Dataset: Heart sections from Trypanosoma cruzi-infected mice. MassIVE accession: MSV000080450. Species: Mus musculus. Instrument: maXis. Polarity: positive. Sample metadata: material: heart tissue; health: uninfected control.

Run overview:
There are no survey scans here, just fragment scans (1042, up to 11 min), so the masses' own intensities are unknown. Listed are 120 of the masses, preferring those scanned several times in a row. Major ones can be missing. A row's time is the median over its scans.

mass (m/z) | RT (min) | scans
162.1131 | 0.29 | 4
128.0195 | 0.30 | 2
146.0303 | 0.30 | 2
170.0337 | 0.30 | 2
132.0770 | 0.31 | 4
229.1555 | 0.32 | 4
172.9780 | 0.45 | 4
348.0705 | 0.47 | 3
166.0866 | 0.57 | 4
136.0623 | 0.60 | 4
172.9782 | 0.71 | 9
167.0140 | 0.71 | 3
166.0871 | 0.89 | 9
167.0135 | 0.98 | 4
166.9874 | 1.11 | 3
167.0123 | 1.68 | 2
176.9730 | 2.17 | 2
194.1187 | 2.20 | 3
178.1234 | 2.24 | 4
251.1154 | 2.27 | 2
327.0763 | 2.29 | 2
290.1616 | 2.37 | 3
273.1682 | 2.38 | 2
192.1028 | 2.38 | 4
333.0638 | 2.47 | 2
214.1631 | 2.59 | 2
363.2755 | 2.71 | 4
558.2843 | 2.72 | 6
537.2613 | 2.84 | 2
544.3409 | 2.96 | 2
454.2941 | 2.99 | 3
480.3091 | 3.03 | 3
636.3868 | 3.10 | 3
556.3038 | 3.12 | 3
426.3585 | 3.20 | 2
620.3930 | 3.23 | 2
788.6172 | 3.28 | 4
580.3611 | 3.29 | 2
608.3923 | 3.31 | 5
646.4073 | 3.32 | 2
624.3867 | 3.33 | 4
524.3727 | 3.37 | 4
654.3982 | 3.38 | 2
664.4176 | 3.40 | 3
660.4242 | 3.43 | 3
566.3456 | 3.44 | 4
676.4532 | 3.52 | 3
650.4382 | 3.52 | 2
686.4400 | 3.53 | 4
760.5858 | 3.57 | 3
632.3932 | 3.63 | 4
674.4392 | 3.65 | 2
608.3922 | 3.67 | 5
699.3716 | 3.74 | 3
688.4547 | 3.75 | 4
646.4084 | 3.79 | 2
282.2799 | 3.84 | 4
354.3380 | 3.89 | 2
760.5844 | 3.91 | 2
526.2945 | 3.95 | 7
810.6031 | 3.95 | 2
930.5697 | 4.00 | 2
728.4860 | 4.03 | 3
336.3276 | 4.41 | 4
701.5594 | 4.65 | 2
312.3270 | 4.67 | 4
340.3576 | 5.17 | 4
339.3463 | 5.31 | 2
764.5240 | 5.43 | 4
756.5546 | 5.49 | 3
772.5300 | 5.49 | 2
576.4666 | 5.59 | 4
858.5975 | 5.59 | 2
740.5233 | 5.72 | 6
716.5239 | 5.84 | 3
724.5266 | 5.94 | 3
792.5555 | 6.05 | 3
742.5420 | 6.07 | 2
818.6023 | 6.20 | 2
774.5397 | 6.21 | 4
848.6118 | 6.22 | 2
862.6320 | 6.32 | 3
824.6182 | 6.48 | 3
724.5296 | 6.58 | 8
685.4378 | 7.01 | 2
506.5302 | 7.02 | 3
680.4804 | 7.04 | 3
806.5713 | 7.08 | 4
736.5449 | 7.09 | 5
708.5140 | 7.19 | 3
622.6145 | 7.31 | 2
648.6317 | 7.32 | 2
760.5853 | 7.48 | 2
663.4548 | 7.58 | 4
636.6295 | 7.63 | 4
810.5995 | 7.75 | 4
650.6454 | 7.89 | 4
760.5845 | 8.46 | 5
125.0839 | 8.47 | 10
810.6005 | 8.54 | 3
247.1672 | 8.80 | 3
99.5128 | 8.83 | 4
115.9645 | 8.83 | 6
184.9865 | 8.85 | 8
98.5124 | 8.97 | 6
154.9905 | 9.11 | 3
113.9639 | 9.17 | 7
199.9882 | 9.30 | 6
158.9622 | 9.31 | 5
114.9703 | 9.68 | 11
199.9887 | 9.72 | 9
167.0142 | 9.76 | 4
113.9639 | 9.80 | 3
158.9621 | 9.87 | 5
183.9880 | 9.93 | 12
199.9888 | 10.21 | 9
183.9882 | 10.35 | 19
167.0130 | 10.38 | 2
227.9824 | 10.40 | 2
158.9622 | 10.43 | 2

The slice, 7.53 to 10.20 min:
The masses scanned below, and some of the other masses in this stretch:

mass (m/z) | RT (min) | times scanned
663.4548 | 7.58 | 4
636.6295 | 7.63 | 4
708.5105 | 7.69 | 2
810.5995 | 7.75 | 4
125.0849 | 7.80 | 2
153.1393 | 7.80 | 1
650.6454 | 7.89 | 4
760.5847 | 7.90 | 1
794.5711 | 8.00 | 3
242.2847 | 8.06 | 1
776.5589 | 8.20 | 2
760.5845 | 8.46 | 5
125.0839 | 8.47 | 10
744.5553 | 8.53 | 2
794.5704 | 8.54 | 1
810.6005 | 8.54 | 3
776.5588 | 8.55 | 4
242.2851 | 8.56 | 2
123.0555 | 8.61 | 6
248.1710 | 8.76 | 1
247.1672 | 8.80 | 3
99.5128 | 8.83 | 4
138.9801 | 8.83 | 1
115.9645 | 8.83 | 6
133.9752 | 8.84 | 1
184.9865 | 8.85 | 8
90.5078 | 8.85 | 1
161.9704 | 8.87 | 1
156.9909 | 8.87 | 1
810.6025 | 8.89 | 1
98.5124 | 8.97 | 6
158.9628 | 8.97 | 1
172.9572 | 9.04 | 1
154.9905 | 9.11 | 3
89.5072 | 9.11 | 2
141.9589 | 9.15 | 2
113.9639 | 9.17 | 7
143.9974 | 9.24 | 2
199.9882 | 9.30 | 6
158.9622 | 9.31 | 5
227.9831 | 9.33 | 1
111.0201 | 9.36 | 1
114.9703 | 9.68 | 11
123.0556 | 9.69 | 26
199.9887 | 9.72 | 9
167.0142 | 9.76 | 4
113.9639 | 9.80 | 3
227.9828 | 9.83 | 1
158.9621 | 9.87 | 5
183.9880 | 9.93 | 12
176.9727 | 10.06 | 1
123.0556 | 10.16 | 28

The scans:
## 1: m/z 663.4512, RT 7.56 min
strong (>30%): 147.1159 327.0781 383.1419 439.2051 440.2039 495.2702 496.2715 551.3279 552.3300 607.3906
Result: [M+H]+ of C42H63O4P, probably Tris(2,4-di-tert-butylphenyl)phosphate, CC(C)(C)c1ccc(OP(=O)(Oc2ccc(C(C)(C)C)cc2C(C)(C)C)Oc2ccc(C(C)(C)C)cc2C(C)(C)C)c(C(C)(C)C)c1. Likely class: Organic phosphoric acids and derivatives.
Structure candidates for C42H63O4P [M+H]+, most likely first: Tris(2,4-di-tert-butylphenyl)phosphate, CC(C)(C)c1ccc(OP(=O)(Oc2ccc(C(C)(C)C)cc2C(C)(C)C)Oc2ccc(C(C)(C)C)cc2C(C)(C)C)c(C(C)(C)C)c1 0.80; other 0.20
Peaks: 607.3906 = C38H56O4P+ (loss of C4H8); 551.3279 = C34H48O4P+ (loss of C8H16); 439.2051 = C26H32O4P+; 383.1419 = C22H24O4P+; 147.1159 = C11H15+

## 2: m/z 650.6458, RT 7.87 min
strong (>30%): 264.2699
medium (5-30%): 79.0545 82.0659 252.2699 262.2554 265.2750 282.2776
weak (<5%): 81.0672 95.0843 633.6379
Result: The fragments point to ceramide: Cer 18:1;O2/24:0, C42H83NO3, [M+H]+.
Peaks: 282.2776 = C18H36NO+; 264.2699 = C18H34N+; 252.2699 = C17H34N+; 82.0659 = C5H8N+; 79.0545 = C6H7+

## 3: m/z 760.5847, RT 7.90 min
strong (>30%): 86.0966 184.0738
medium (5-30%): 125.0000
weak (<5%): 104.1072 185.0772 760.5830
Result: [M+H]+ of PC 34:1, C42H82NO8P (rule-based lipid annotation). Only the total of carbons and double bonds is known.
Peaks: 760.5830 = C42H83NO8P+ (precursor); 86.0966 = C5H12N+

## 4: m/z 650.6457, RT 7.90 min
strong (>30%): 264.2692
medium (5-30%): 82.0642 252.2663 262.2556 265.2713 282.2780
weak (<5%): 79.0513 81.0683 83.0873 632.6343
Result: ceramide; Cer 18:1;O2/24:0; C42H83NO3; [M+H]+. Double-bond positions are not determined.
Peaks: 632.6343 = C42H82NO2+ (loss of H2O); 282.2780 = C18H36NO+; 264.2692 = C18H34N+; 82.0642 = C5H8N+

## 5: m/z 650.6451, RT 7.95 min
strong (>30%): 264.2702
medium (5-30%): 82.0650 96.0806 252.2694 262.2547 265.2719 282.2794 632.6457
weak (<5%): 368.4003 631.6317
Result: [M+H]+ of Cer 18:1;O2/24:0, C42H83NO3 (rule-based lipid annotation).
Peaks: 282.2794 = C18H36NO+; 264.2702 = C18H34N+; 262.2547 = C18H32N+; 252.2694 = C17H34N+; 96.0806 = C6H10N+; 82.0650 = C5H8N+

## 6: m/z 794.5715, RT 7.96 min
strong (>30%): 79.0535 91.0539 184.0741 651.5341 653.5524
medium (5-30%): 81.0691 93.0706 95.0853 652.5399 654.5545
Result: Composition C45H81NO8P+; not identified further. Likely class: Glycerophospholipids.
Peaks: 653.5524 = C43H73O4+ (loss of C2H8NO4P); 95.0853 = C7H11+; 93.0706 = C7H9+; 91.0539 = C7H7+; 81.0691 = C6H9+; 79.0535 = C6H7+

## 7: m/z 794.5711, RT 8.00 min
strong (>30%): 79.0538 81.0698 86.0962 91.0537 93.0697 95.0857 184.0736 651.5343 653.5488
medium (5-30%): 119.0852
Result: Composition C45H81NO8P+; not identified further. Likely class: Glycerophospholipids.
Peaks: 119.0852 = C9H11+; 95.0857 = C7H11+; 93.0697 = C7H9+; 91.0537 = C7H7+; 86.0962 = C5H12N+; 81.0698 = C6H9+; 79.0538 = C6H7+

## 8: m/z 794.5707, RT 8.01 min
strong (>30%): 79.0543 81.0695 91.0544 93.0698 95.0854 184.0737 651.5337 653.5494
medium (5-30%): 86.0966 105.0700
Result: Composition C45H81NO8P+; not identified further. Likely class: Glycerophospholipids.
Peaks: 653.5494 = C43H73O4+ (loss of C2H8NO4P); 105.0700 = C8H9+; 95.0854 = C7H11+; 93.0698 = C7H9+; 91.0544 = C7H7+; 86.0966 = C5H12N+; 81.0695 = C6H9+; 79.0543 = C6H7+

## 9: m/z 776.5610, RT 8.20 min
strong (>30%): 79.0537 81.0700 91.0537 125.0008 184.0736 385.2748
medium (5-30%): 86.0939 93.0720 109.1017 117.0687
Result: Composition C45H79NO7P+; not identified further. Likely class: Glycerophospholipids.
Peaks: 385.2748 = C25H37O3+; 109.1017 = C8H13+; 91.0537 = C7H7+; 81.0700 = C6H9+; 79.0537 = C6H7+

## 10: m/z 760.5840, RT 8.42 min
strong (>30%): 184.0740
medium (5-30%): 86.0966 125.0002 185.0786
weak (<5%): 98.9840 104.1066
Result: phosphatidylcholine; PC 34:1; C42H82NO8P; [M+H]+. Only the total of carbons and double bonds is known.
Peaks: 86.0966 = C5H12N+

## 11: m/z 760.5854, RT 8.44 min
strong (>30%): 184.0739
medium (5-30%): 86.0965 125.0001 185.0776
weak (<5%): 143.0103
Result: Level 3: PC 34:1 | C42H82NO8P | [M+H]+.
Peaks: 86.0965 = C5H12N+

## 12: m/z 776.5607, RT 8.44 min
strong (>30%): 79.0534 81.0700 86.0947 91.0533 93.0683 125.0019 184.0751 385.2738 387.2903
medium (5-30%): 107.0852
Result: Composition C45H79NO7P+; not identified further. Likely class: Glycerophospholipids.
Peaks: 387.2903 = C25H39O3+; 107.0852 = C8H11+; 91.0533 = C7H7+; 81.0700 = C6H9+; 79.0534 = C6H7+

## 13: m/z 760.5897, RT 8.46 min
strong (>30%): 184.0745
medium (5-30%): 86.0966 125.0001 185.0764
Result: Composition C42H83NO8P+; not identified further. Likely class: Glycerophospholipids.
Peaks: 86.0966 = C5H12N+

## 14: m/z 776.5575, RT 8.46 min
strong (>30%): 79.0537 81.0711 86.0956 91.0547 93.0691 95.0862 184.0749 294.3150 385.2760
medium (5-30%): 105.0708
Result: Composition C45H79NO7P+; not identified further. Likely class: Glycerophospholipids.
Peaks: 294.3150 = C20H40N+; 105.0708 = C8H9+; 95.0862 = C7H11+; 93.0691 = C7H9+; 91.0547 = C7H7+; 86.0956 = C5H12N+; 79.0537 = C6H7+

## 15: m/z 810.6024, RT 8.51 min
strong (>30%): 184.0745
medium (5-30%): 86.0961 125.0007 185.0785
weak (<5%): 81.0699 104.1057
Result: Fragments are those of a phosphatidylcholine. Mass fits PC 38:4, C46H84NO8P, as [M+H]+.
Peaks: 86.0961 = C5H12N+

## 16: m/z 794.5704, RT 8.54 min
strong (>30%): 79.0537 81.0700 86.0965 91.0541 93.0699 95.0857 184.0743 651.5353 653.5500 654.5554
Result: Composition C45H81NO8P+; not identified further. Likely class: Glycerophospholipids.
Peaks: 654.5554 = C39H77NO4P+ (loss of C6H4O4); 653.5500 = C43H73O4+ (loss of C2H8NO4P); 95.0857 = C7H11+; 93.0699 = C7H9+; 91.0541 = C7H7+; 86.0965 = C5H12N+; 81.0700 = C6H9+; 79.0537 = C6H7+

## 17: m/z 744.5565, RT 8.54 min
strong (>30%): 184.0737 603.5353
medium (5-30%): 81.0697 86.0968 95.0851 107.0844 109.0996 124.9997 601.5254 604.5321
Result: Composition C41H79NO8P+; not identified further. Likely class: Glycerophospholipids.
Peaks: 604.5321 = C38H70NO4+ (loss of C3H9O4P); 603.5353 = C39H71O4+ (loss of C2H8NO4P); 107.0844 = C8H11+; 95.0851 = C7H11+; 86.0968 = C5H12N+; 81.0697 = C6H9+

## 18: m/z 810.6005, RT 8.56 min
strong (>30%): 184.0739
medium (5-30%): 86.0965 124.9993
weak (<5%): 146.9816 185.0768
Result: C46H85NO8P+; most likely C46H84NO8P as [M+H]+. No structure assigned. Likely class: Glycerophospholipids.
Peaks: 86.0965 = C5H12N+

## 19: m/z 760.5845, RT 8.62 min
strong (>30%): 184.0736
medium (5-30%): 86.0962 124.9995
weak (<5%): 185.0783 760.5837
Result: Lipid: PC 34:1 (C42H82NO8P, [M+H]+).
Peaks: 760.5837 = C42H83NO8P+ (precursor); 86.0962 = C5H12N+

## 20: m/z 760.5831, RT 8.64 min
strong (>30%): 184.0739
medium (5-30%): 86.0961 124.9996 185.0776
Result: PC 34:1, C42H82NO8P, [M+H]+; phosphatidylcholine by its class-specific fragments.
Peaks: 86.0961 = C5H12N+

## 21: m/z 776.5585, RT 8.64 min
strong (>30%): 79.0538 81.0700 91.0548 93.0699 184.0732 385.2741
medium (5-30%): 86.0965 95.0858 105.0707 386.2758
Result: Composition C45H79NO7P+; not identified further. Likely class: Glycerophospholipids.
Peaks: 105.0707 = C8H9+; 95.0858 = C7H11+; 93.0699 = C7H9+; 91.0548 = C7H7+; 86.0965 = C5H12N+; 81.0700 = C6H9+; 79.0538 = C6H7+

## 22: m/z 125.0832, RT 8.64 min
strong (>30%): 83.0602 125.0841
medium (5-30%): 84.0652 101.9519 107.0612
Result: Composition C5H9N4+; not identified further. May be an in-source fragment.
Peaks: 83.0602 = C4H7N2+ (loss of CH2N2)

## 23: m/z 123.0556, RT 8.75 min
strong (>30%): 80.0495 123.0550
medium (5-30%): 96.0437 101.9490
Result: C6H7N2O+; most likely C6H6N2O as [M+H]+. No structure assigned.
Structure candidates for C6H6N2O [M+H]+, most likely first: Nicotinamide, NC(=O)c1cccnc1 0.48; Isonicotinamide, NC(=O)c1ccncc1 0.21; other 0.31
Peaks: 123.0550 = C6H7N2O+ (precursor); 96.0437 = C5H6NO+ (loss of HCN); 80.0495 = C5H6N+ (loss of HNCO)

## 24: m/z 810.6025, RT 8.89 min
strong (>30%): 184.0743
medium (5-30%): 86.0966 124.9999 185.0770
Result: Fragments are those of a phosphatidylcholine. Mass fits PC 38:4, C46H84NO8P, as [M+H]+.
Peaks: 86.0966 = C5H12N+

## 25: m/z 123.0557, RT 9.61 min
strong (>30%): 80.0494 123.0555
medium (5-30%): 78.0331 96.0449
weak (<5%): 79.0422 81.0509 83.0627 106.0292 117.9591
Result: [M+H]+ of C6H6N2O: Nicotinamide, NC(=O)c1cccnc1. Likely class: Pyridines and derivatives.
Structure candidates for C6H6N2O [M+H]+, most likely first: Nicotinamide, NC(=O)c1cccnc1 0.90; other 0.10
Peaks: 123.0555 = C6H7N2O+ (precursor); 96.0449 = C5H6NO+ (loss of HCN); 80.0494 = C5H6N+ (loss of HNCO); 78.0331 = C5H4N+ (loss of CH3NO)

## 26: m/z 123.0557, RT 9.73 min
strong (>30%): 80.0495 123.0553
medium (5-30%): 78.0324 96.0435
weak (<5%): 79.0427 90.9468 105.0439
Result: [M+H]+ of C6H6N2O: Nicotinamide, NC(=O)c1cccnc1. Likely class: Pyridines and derivatives.
Structure candidates for C6H6N2O [M+H]+, most likely first: Nicotinamide, NC(=O)c1cccnc1 0.90; other 0.10
Peaks: 123.0553 = C6H7N2O+ (precursor); 96.0435 = C5H6NO+ (loss of HCN); 80.0495 = C5H6N+ (loss of HNCO)

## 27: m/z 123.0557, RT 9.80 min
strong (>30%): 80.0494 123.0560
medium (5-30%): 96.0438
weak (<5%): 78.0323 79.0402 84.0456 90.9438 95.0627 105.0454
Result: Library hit: Nicotinamide; C6H6N2O; [M+H]+; NC(=O)c1cccnc1. Alternative with the same formula: Isonicotinamide (NC(=O)c1ccncc1). Belongs to Organoheterocyclic compounds / Pyridines and derivatives.
Peaks: 123.0560 = C6H7N2O+ (precursor); 96.0438 = C5H6NO+ (loss of HCN); 80.0494 = C5H6N+ (loss of HNCO)

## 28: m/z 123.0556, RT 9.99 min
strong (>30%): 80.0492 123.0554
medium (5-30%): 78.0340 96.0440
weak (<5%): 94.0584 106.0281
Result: [M+H]+ of C6H6N2O: Nicotinamide, NC(=O)c1cccnc1. Likely class: Pyridines and derivatives.
Structure candidates for C6H6N2O [M+H]+, most likely first: Nicotinamide, NC(=O)c1cccnc1 0.91; other 0.09
Peaks: 123.0554 = C6H7N2O+ (precursor); 96.0440 = C5H6NO+ (loss of HCN); 80.0492 = C5H6N+ (loss of HNCO); 78.0340 = C5H4N+ (loss of CH3NO)

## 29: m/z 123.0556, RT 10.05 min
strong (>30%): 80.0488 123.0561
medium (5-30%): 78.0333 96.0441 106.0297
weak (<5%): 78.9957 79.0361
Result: [M+H]+ of C6H6N2O: Nicotinamide, NC(=O)c1cccnc1. Likely class: Pyridines and derivatives.
Structure candidates for C6H6N2O [M+H]+, most likely first: Nicotinamide, NC(=O)c1cccnc1 0.90; other 0.10
Peaks: 123.0561 = C6H7N2O+ (precursor); 106.0297 = C6H4NO+ (loss of NH3); 96.0441 = C5H6NO+ (loss of HCN); 80.0488 = C5H6N+ (loss of HNCO); 78.0333 = C5H4N+ (loss of CH3NO)

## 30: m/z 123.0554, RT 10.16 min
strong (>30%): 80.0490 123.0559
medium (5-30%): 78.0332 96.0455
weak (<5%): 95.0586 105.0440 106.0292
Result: [M+H]+ of C6H6N2O: Nicotinamide, NC(=O)c1cccnc1. Likely class: Pyridines and derivatives.
Structure candidates for C6H6N2O [M+H]+, most likely first: Nicotinamide, NC(=O)c1cccnc1 0.90; other 0.10
Peaks: 123.0559 = C6H7N2O+ (precursor); 106.0292 = C6H4NO+ (loss of NH3); 105.0440 = C6H5N2+ (loss of H2O); 96.0455 = C5H6NO+ (loss of HCN); 80.0490 = C5H6N+ (loss of HNCO); 78.0332 = C5H4N+ (loss of CH3NO)

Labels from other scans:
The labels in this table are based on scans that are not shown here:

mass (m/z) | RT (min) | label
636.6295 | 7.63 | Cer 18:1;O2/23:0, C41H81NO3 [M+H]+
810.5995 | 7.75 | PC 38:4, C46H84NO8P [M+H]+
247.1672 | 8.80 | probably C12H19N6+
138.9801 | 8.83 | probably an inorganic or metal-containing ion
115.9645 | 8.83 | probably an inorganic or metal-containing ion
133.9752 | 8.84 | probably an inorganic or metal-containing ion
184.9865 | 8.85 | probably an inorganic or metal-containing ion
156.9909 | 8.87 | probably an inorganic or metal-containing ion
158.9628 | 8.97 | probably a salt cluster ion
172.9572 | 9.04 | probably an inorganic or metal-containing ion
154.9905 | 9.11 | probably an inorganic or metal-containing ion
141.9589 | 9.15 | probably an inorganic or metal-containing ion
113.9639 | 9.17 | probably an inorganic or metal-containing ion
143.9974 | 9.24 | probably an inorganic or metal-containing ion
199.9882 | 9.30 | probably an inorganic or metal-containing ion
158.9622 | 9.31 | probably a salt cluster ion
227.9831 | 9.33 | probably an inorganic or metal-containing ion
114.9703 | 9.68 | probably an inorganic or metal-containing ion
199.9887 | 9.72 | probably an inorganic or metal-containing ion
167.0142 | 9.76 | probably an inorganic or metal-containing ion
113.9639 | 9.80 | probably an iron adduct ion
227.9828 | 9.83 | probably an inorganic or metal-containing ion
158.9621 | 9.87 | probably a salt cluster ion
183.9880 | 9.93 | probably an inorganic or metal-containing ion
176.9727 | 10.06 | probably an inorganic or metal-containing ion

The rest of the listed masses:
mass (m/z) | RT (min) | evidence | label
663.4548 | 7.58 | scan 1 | likely Tris(2,4-di-tert-butylphenyl)phosphate, C42H63O4P [M+H]+, usually a lab contaminant
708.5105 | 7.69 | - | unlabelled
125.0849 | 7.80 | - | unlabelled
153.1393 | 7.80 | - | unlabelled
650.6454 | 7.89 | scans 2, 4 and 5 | Cer 18:1;O2/24:0, C42H83NO3 [M+H]+
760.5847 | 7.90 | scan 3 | PC 34:1, C42H82NO8P [M+H]+
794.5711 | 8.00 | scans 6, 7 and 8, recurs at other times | C45H81NO8P+ (perhaps background, or a peak's tail)
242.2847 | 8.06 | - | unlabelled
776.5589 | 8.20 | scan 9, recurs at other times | C45H79NO7P+ (perhaps background, or a peak's tail)
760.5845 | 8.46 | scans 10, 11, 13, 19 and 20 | PC 34:1, C42H82NO8P [M+H]+
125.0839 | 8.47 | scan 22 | probably C5H9N4+
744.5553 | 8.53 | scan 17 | C41H79NO8P+
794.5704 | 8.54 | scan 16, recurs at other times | C45H81NO8P+ (perhaps background, or a peak's tail)
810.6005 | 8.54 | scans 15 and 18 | PC 38:4, C46H84NO8P [M+H]+
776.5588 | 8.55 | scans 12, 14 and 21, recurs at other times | C45H79NO7P+ (perhaps background, or a peak's tail)
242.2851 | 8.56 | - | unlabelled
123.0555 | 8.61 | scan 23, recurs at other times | probably C6H6N2O [M+H]+ (perhaps background, or a peak's tail)
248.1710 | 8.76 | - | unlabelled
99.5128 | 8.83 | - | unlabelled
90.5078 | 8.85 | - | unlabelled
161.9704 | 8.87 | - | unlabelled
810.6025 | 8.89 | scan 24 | PC 38:4, C46H84NO8P [M+H]+
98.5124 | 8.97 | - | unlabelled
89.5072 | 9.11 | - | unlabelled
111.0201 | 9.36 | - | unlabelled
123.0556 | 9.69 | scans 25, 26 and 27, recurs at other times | Nicotinamide, C6H6N2O [M+H]+ (perhaps background, or a peak's tail)
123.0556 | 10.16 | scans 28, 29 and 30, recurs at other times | Nicotinamide, C6H6N2O [M+H]+ (perhaps background, or a peak's tail)